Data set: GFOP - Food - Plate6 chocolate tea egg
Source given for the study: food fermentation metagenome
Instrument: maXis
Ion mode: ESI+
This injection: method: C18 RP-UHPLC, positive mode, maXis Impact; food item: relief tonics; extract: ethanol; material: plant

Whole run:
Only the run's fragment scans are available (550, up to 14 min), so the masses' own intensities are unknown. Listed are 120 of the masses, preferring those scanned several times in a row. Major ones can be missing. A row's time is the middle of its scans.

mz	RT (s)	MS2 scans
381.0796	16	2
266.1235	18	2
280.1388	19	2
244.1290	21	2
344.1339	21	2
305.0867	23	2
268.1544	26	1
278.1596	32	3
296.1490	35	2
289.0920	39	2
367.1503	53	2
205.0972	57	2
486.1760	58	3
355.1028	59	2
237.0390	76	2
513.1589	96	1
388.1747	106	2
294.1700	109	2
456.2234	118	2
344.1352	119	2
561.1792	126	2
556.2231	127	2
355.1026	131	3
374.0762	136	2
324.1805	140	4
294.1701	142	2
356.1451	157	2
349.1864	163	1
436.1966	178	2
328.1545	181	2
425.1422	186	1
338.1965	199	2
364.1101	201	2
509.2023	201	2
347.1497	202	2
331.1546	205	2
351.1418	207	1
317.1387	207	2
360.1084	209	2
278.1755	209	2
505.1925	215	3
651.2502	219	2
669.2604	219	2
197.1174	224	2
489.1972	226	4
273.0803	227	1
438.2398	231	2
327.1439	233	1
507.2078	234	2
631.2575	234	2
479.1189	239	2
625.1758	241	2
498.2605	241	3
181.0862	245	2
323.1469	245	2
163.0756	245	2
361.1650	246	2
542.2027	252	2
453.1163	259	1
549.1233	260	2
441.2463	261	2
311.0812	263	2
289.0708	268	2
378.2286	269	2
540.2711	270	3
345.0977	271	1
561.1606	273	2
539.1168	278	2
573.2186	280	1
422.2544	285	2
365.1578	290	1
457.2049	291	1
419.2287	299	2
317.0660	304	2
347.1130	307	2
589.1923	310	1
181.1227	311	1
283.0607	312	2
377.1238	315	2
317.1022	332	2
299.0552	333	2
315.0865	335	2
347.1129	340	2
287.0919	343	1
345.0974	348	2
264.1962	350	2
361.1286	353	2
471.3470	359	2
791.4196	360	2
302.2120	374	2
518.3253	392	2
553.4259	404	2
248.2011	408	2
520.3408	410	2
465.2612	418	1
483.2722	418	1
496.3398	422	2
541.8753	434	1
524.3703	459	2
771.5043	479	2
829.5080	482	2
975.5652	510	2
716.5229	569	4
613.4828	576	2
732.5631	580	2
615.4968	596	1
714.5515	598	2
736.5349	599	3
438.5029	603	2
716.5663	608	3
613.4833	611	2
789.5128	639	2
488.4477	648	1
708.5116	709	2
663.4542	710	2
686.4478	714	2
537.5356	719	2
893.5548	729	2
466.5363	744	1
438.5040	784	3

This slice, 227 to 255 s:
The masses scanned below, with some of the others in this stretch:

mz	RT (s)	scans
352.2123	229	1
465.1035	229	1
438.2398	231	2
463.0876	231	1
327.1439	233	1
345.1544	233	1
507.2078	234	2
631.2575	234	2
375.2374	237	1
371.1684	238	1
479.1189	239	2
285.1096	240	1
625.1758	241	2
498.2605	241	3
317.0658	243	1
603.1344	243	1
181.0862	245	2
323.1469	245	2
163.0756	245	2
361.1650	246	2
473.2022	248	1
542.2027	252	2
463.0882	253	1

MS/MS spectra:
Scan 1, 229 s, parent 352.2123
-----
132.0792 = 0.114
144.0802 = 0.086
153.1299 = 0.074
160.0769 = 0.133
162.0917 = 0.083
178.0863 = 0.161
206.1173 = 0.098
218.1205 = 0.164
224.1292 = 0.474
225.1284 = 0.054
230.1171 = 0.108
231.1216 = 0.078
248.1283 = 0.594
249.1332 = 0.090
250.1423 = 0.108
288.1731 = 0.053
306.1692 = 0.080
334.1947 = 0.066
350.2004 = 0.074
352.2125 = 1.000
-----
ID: Best ion formula, uncertain: C19H30NO5+.
Possible structures (probability): Cinnabaramide B, CCCCCC(O)C1C(=O)NC2(C(O)C3C=CCCC3)C(=O)OC12C as [M+H]+ 13%; dipivefrin, CNCC(O)c1ccc(OC(=O)C(C)(C)C)c(OC(=O)C(C)(C)C)c1 as [M+H]+ 10%; Cinnabaramide D, CCCCCC(O)C1C(=O)NC(C(=O)O)(C(O)C2C=CCCC2)C1(C)O as [M+H-H2O]+ 7%; none of these 70%
Assigned peaks: 144.0802 C10H10N+; 162.0917 C10H12NO+ (loss of C9H18O4); 178.0863 C10H12NO2+ (loss of C9H18O3); 206.1173 C12H16NO2+ (loss of C7H14O3); 224.1292 C12H18NO3+ (loss of C7H12O2); 225.1284 C16H17O+; 248.1283 C14H18NO3+ (loss of C5H12O2); 352.2125 C19H30NO5+ precursor

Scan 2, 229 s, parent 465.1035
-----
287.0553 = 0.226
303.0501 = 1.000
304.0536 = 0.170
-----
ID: The ion is C21H21O12+. Class: Flavonoids.
Assigned peaks: 287.0553 C15H11O6+ (loss of C6H10O6); 303.0501 C15H11O7+ (loss of C6H10O5)

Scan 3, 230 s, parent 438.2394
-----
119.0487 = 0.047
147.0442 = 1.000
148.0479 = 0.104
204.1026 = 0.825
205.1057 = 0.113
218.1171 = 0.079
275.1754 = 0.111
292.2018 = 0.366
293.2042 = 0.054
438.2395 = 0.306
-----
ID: C25H31N3O4, seen as [M+H]+. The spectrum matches Dicoumaroyl Spermidine, O=C(C=Cc1ccc(O)cc1)NCCCCNCCCNC(=O)C=Cc1ccc(O)cc1 (MSI level 2). Class: Benzenoids / Benzene and substituted derivatives.
Assigned peaks: 119.0487 C8H7O+ from *C=Cc1ccc(O)cc1; 147.0442 C9H7O2+ coumaroyl acylium; 204.1026 C12H14NO2+ from *CCCNC(=O)C=Cc1ccc(O)cc1; 275.1754 C16H23N2O2+ (loss of C9H9NO2); 292.2018 C16H26N3O2+ (loss of C9H6O2); 438.2395 C25H32N3O4+ precursor

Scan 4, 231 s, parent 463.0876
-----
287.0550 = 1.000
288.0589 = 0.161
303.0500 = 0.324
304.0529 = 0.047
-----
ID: The ion is C21H19O12+. Class: Flavonoids.
Possible structures (probability): O=C(O)C1OC(Oc2cc3c(O)cc(O)cc3[o+]c2-c2ccc(O)c(O)c2)C(O)C(O)C1O as [M]+ 10%; O=C(O)C1OC(Oc2cc(O)c3cc(O)c(-c4ccc(O)c(O)c4)[o+]c3c2)C(O)C(O)C1O as [M]+ 5%; Luteolin 7-glucuronide, O=C(O)C1OC(Oc2cc(O)c3c(=O)cc(-c4ccc(O)c(O)c4)oc3c2)C(O)C(O)C1O as [M+H]+ 4%; none of these 81%
Assigned peaks: 287.0550 C15H11O6+ (loss of C6H8O6); 303.0500 C15H11O7+ (loss of C6H8O5)

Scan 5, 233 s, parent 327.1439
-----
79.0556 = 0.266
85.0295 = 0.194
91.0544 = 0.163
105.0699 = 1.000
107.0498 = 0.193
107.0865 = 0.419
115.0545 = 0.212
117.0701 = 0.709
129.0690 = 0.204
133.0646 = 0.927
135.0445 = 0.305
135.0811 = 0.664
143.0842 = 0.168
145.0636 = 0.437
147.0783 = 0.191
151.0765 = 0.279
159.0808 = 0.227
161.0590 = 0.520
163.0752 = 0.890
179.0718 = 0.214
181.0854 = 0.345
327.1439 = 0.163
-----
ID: The ion is C16H23O7+.
Assigned peaks: 85.0295 C4H5O2+; 91.0544 C7H7+; 105.0699 C8H9+; 107.0498 C7H7O+; 107.0865 C8H11+; 115.0545 C9H7+; 117.0701 C9H9+; 129.0690 C10H9+ (loss of C6H14O7); 133.0646 C9H9O+ (loss of C7H14O6); 135.0445 C8H7O2+ (loss of C8H16O5); 135.0811 C9H11O+ (loss of C7H12O6); 151.0765 C9H11O2+ (loss of C7H12O5); 159.0808 C11H11O+ (loss of C5H12O6); 161.0590 C10H9O2+ (loss of C6H14O5); 163.0752 C10H11O2+ (loss of C6H12O5); 181.0854 C10H13O3+ (loss of C6H10O4); 327.1439 C16H23O7+ precursor

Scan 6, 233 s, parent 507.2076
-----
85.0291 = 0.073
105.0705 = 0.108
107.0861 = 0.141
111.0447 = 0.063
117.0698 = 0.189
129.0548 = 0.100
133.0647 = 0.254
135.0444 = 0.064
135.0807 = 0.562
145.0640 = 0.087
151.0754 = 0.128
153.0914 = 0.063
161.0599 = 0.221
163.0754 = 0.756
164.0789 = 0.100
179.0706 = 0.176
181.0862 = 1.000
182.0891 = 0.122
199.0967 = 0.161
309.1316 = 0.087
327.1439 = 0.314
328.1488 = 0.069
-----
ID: C22H35O13+; most likely C22H34O13 as [M+H]+. No structure assigned.
Assigned peaks: 85.0291 C4H5O2+; 105.0705 C8H9+; 107.0861 C8H11+; 111.0447 C6H7O2+; 117.0698 C9H9+; 129.0548 C6H9O3+; 133.0647 C9H9O+; 135.0444 C8H7O2+; 135.0807 C9H11O+; 145.0640 C10H9O+; 151.0754 C9H11O2+; 153.0914 C9H13O2+; 161.0599 C10H9O2+; 163.0754 C10H11O2+; 179.0706 C10H11O3+; 181.0862 C10H13O3+; 199.0967 C10H15O4+; 327.1439 C16H23O7+ (loss of C6H12O6)

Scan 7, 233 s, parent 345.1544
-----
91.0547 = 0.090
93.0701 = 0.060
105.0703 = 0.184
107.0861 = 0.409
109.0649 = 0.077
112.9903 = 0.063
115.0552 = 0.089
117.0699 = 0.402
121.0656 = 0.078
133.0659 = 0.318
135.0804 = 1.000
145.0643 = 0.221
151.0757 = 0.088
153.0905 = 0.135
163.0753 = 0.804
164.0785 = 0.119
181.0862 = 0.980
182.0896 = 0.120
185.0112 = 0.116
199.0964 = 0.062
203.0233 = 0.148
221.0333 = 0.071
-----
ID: C16H25O8+; most likely C16H24O8 as [M+H]+. No structure assigned. Class: Prenol lipids.
Possible structures for C16H24O8 [M+H]+ (probability): CC1CCC2(O)C(C=O)=COC(OC3OC(C)C(O)C(O)C3O)C12 45%; CC1OC(OC2OC=C(C=O)C3CCC(CO)C23)C(O)C(O)C1O (in silico) 8%; none of these 47%
Assigned peaks: 91.0547 C7H7+; 93.0701 C7H9+; 105.0703 C8H9+; 107.0861 C8H11+; 109.0649 C7H9O+; 115.0552 C9H7+; 117.0699 C9H9+; 121.0656 C8H9O+; 133.0659 C9H9O+; 135.0804 C9H11O+; 145.0643 C10H9O+; 151.0757 C9H11O2+ (loss of C7H14O6); 153.0905 C9H13O2+ (loss of C7H12O6); 163.0753 C10H11O2+ (loss of C6H14O6); 181.0862 C10H13O3+ (loss of C6H12O5); 199.0964 C10H15O4+ (loss of C6H10O4)

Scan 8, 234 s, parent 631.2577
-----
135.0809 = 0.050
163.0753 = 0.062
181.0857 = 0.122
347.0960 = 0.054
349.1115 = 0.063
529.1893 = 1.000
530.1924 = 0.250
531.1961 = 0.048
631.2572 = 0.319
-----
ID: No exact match. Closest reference: Kanokoside D, CC(C)CC(=O)OC1OC=C(COC2OC(COC3OC(CO)C(O)C(O)C3O)C(O)C(O)C2O)C2CC(O)C(CO)C12 ([M+Na]+ 647.2522), shifted by -15.9949 (-O). 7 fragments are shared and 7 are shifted. So [M+Na]+ of C27H44O15. Most simply one oxygen fewer (a deoxy form), position undetermined. Treat the relationship as a lead only.
Assigned peaks: 135.0809 C9H11O+; 163.0753 C10H11O2+; 181.0857 C10H13O3+; 347.0960 C12H20NaO10+; 349.1115 C12H22NaO10+; 529.1893 C22H34NaO13+ (loss of C5H10O2); 631.2572 C27H44NaO15+ precursor

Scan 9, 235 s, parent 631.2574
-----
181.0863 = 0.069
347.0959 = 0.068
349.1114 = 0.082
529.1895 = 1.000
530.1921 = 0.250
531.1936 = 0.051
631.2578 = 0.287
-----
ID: C27H44NaO15+; most likely C27H44O15 as [M+Na]+. No structure assigned. Class: Prenol lipids.
Assigned peaks: 181.0863 C10H13O3+; 347.0959 C12H20NaO10+; 349.1114 C12H22NaO10+; 529.1895 C22H34NaO13+ (loss of C5H10O2); 631.2578 C27H44NaO15+ precursor

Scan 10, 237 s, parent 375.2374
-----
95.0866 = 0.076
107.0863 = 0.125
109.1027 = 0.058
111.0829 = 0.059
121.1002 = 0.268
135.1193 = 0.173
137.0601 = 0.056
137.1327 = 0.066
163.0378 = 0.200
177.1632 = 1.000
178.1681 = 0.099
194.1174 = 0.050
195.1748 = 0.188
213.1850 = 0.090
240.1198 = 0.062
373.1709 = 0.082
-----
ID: Neutral losses: C6H12O6 to 195.1748. Small ions: 137.1327 C10H17+, 137.0601 C8H9O2+. No confident formula. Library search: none.

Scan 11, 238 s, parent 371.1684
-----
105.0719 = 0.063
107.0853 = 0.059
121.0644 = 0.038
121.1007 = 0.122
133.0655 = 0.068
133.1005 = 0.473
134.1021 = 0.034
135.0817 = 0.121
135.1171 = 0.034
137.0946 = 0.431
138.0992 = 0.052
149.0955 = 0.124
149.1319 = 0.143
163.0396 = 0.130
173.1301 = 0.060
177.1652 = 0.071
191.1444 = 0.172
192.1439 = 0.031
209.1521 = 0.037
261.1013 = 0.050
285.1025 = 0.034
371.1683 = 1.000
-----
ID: Small ions: 135.1171 C10H15+, 121.0644 C8H9O+, 107.0853 C8H11+. No confident formula. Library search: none.

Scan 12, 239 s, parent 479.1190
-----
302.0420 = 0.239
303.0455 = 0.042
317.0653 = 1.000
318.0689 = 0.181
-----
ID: The ion is C22H23O12+. Class: Flavonoids.
Assigned peaks: 302.0420 C15H10O7+•; 317.0653 C16H13O7+ (loss of C6H10O5)

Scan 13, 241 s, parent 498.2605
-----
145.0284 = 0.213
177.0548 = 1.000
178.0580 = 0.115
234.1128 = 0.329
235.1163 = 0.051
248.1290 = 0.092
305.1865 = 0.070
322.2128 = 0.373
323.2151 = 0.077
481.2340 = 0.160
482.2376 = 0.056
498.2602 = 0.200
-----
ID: The ion is C27H36N3O6+. Class: Phenols.
Assigned peaks: 145.0284 C9H5O2+; 177.0548 C10H9O3+; 234.1128 C13H16NO3+; 248.1290 C14H18NO3+; 305.1865 C17H25N2O3+ (loss of C10H11NO3); 322.2128 C17H28N3O3+ (loss of C10H8O3); 481.2340 C27H33N2O6+ (loss of NH3); 498.2602 C27H36N3O6+ precursor

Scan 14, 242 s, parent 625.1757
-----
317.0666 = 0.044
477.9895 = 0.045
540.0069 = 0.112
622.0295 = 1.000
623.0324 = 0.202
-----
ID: The ion is C28H33O16+. Some main peaks are unassigned, so the spectrum may be mixed.

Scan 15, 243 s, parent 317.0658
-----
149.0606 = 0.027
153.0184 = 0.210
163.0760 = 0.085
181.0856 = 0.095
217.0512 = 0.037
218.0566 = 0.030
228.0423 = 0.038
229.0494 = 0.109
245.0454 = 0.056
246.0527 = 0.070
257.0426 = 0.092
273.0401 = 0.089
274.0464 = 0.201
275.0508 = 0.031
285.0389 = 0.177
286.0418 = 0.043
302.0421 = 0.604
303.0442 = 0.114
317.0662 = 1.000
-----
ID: The ion is C16H13O7+. Class: Flavonoids.
Assigned peaks: 149.0606 C9H9O2+ (loss of C7H4O5); 153.0184 C7H5O4+ (loss of C9H8O3); 229.0494 C13H9O4+ (loss of C3H4O3); 245.0454 C13H9O5+ (loss of C3H4O2); 246.0527 C13H10O5+•; 273.0401 C14H9O6+ (loss of C2H4O); 285.0389 C15H9O6+ (loss of CH4O); 302.0421 C15H10O7+•; 317.0662 C16H13O7+ precursor

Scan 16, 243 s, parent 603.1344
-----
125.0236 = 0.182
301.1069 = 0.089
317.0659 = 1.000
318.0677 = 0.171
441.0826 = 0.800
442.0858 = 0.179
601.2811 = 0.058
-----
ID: Best ion formula, uncertain: C28H27O15+.
Assigned peaks: 125.0236 C6H5O3+; 301.1069 C17H17O5+; 317.0659 C16H13O7+; 441.0826 C22H17O10+ (loss of C6H10O5)

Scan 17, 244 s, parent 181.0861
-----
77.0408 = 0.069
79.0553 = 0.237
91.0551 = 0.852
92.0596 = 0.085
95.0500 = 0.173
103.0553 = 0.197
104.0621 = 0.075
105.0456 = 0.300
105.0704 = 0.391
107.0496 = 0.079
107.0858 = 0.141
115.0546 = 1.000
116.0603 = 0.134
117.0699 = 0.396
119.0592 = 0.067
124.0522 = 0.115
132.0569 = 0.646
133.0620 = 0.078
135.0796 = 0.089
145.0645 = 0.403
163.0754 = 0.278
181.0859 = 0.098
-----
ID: C10H13O3+; most likely C10H12O3 as [M+H]+. No structure assigned.
Assigned peaks: 91.0551 C7H7+ (loss of C3H6O3); 95.0500 C6H7O+ (loss of C4H6O2); 103.0553 C8H7+ (loss of C2H6O3); 105.0704 C8H9+ (loss of C2H4O3); 107.0496 C7H7O+ (loss of C3H6O2); 107.0858 C8H11+ (loss of C2H2O3); 115.0546 C9H7+; 117.0699 C9H9+ (loss of CH2O2 + H2O); 124.0522 C7H8O2+•; 132.0569 C9H8O+•; 145.0645 C10H9O+ (loss of 2 H2O); 163.0754 C10H11O2+ (loss of H2O); 181.0859 C10H13O3+ precursor

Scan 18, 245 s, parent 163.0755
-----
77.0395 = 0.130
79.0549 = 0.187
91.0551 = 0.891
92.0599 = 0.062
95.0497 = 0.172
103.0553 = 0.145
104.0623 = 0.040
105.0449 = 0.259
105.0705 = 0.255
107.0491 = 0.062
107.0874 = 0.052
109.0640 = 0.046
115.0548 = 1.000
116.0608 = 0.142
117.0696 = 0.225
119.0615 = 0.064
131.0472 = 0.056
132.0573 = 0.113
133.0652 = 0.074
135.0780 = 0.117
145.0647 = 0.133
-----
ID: Elutes with scan 17, and the two masses fit one molecule, C10H12O3, as [M+H]+ there and [M+H-H2O]+ here. So this ion is probably C10H11O2+.
Assigned peaks: 77.0395 C6H5+ (loss of C4H6O2); 79.0549 C6H7+ (loss of C4H4O2); 91.0551 C7H7+ (loss of C3H4O2); 95.0497 C6H7O+ (loss of C4H4O); 103.0553 C8H7+ (loss of C2H4O2); 105.0705 C8H9+ (loss of C2H2O2); 109.0640 C7H9O+ (loss of C3H2O); 115.0548 C9H7+ (loss of CH4O2); 117.0696 C9H9+ (loss of CH2O2); 132.0573 C9H8O+•; 133.0652 C9H9O+ (loss of CH2O); 145.0647 C10H9O+ (loss of H2O)

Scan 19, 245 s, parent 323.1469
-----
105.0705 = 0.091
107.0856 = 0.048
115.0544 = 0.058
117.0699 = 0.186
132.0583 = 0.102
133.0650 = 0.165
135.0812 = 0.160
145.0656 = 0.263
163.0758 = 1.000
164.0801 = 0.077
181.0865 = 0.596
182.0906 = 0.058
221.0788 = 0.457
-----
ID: C15H24NaO6+; most likely C15H24O6 as [M+Na]+. No structure assigned.
Possible structures for C15H24O6 [M+Na]+ (probability): CC(C)CC(=O)OC1OC=C(CO)C2CC(O)C(CO)C12 48%; CC(C)CC(=O)OC1OC=C(CO)C2CCC(O)(CO)C12 (in silico) 3%; none of these 49%
Assigned peaks: 105.0705 C8H9+; 107.0856 C8H11+; 115.0544 C9H7+; 117.0699 C9H9+; 133.0650 C9H9O+; 135.0812 C9H11O+ (loss of C6H13NaO5); 145.0656 C10H9O+; 163.0758 C10H11O2+; 181.0865 C10H13O3+ (loss of C5H11NaO3); 221.0788 C10H14NaO4+ (loss of C5H10O2)

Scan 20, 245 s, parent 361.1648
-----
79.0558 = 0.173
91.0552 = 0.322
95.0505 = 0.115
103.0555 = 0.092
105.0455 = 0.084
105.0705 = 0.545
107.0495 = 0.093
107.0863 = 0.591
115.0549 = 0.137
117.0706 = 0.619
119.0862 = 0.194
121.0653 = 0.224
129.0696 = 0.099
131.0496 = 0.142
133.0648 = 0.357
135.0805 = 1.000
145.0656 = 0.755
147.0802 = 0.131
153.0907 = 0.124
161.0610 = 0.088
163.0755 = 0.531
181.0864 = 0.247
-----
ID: The ion is C20H25O6+.
Assigned peaks: 91.0552 C7H7+; 105.0705 C8H9+; 107.0495 C7H7O+; 107.0863 C8H11+; 115.0549 C9H7+; 117.0706 C9H9+; 119.0862 C9H11+; 121.0653 C8H9O+; 129.0696 C10H9+; 131.0496 C9H7O+; 133.0648 C9H9O+; 135.0805 C9H11O+; 145.0656 C10H9O+; 147.0802 C10H11O+; 153.0907 C9H13O2+; 163.0755 C10H11O2+ (loss of C10H14O4); 181.0864 C10H13O3+ (loss of C10H12O3)

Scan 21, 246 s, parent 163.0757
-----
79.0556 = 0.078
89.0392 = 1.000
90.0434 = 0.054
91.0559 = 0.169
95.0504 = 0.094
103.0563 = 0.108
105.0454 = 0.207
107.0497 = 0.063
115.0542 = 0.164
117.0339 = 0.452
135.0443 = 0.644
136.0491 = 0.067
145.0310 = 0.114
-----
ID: Elutes with scan 17, and the two masses fit one molecule, C10H12O3, as [M+H]+ there and [M+H-H2O]+ here. The ion is then C10H11O2+.
Assigned peaks: 89.0392 C7H5+ (loss of C3H6O2); 115.0542 C9H7+ (loss of CH4O2); 117.0339 C8H5O+ (loss of C2H6O); 135.0443 C8H7O2+ (loss of C2H4)

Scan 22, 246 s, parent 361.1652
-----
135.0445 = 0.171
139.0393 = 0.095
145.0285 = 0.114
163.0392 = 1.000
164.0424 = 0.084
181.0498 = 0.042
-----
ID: The ion is C20H25O6+. Class: Cinnamic acids and derivatives.
Possible structures for C20H24O6 [M+H]+ (probability): O=C(C=Cc1ccc(O)c(O)c1)OC1CCC2(C(=O)O)CCCCC2C1 36%; none of these 64%
Assigned peaks: 135.0445 C8H7O2+; 139.0393 C7H7O3+; 145.0285 C9H5O2+; 163.0392 C9H7O3+ (loss of C11H18O3); 181.0498 C9H9O4+ (loss of C11H16O2)

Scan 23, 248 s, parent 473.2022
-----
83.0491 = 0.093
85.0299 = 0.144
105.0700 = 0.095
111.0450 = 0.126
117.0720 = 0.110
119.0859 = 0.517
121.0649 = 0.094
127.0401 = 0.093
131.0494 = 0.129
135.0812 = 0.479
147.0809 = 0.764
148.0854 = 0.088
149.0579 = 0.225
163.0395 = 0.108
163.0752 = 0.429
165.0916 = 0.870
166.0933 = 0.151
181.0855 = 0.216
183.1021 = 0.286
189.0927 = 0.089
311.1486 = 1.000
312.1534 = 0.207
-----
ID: Best ion formula, uncertain: C22H33O11+.
Assigned peaks: 83.0491 C5H7O+; 105.0700 C8H9+; 111.0450 C6H7O2+; 119.0859 C9H11+; 121.0649 C8H9O+; 127.0401 C6H7O3+; 131.0494 C9H7O+; 135.0812 C9H11O+; 147.0809 C10H11O+; 163.0395 C9H7O3+; 163.0752 C10H11O2+; 165.0916 C10H13O2+; 181.0855 C10H13O3+; 183.1021 C10H15O3+; 311.1486 C16H23O6+ (loss of C6H10O5)

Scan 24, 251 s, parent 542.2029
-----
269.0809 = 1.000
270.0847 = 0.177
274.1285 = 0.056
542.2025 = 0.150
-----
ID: The ion is C28H32NO10+. Class: Isoflavonoids.
Assigned peaks: 269.0809 C16H13O4+; 274.1285 C12H20NO6+; 542.2025 C28H32NO10+ precursor

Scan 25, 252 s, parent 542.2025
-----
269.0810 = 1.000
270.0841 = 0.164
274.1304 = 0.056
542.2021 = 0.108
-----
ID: The ion is C28H32NO10+. Class: Isoflavonoids.
Assigned peaks: 269.0810 C16H13O4+; 542.2021 C28H32NO10+ precursor

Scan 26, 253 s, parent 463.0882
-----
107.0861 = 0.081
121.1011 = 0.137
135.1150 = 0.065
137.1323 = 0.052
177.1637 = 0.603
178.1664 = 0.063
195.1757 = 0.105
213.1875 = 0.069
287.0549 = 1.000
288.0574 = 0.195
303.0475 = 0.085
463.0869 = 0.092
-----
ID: [M+H]+ of C21H18O12; probably Luteolin 7-glucuronide, O=C(O)C1OC(Oc2cc(O)c3c(=O)cc(-c4ccc(O)c(O)c4)oc3c2)C(O)C(O)C1O or a near isomer. Class: Flavonoids.
Assigned peaks: 107.0861 C8H11+; 121.1011 C9H13+; 287.0549 C15H11O6+ (loss of C6H8O6); 463.0869 C21H19O12+ precursor

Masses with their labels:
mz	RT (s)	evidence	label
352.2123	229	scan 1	tentatively C19H30NO5+
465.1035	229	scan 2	C21H21O12+
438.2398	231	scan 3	putatively Dicoumaroyl Spermidine, C25H31N3O4 [M+H]+
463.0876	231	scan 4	C21H19O12+
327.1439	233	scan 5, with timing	probably [M+H-H2O]+ of the molecule that gives 345.1544 (C16H24O8)
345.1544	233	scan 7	probably C16H24O8 [M+H]+
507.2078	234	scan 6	probably C22H34O13 [M+H]+
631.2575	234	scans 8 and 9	probably C27H44O15 [M+Na]+
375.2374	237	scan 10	no label
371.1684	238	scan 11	no label
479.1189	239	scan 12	C22H23O12+
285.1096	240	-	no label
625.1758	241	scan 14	probably C28H33O16+ (the spectrum may be mixed)
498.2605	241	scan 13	C27H36N3O6+
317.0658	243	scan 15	C16H13O7+
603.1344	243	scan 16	tentatively C28H27O15+
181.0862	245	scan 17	probably C10H12O3 [M+H]+
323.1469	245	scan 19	probably C15H24O6 [M+Na]+
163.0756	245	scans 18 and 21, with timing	probably [M+H-H2O]+ of the molecule that gives 181.0862 (C10H12O3)
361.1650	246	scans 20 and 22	C20H25O6+
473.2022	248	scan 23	tentatively C22H33O11+
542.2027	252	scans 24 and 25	C28H32NO10+
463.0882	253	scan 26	likely Luteolin 7-glucuronide or an isomer, C21H18O12 [M+H]+

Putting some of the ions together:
- At 233 s, 2 masses probably come from one molecule, C16H24O8: 345.1544 [M+H]+ and 327.1439 [M+H-H2O]+.
- At 245 s, 2 masses probably come from one molecule, C10H12O3: 181.0862 [M+H]+ and 163.0756 [M+H-H2O]+.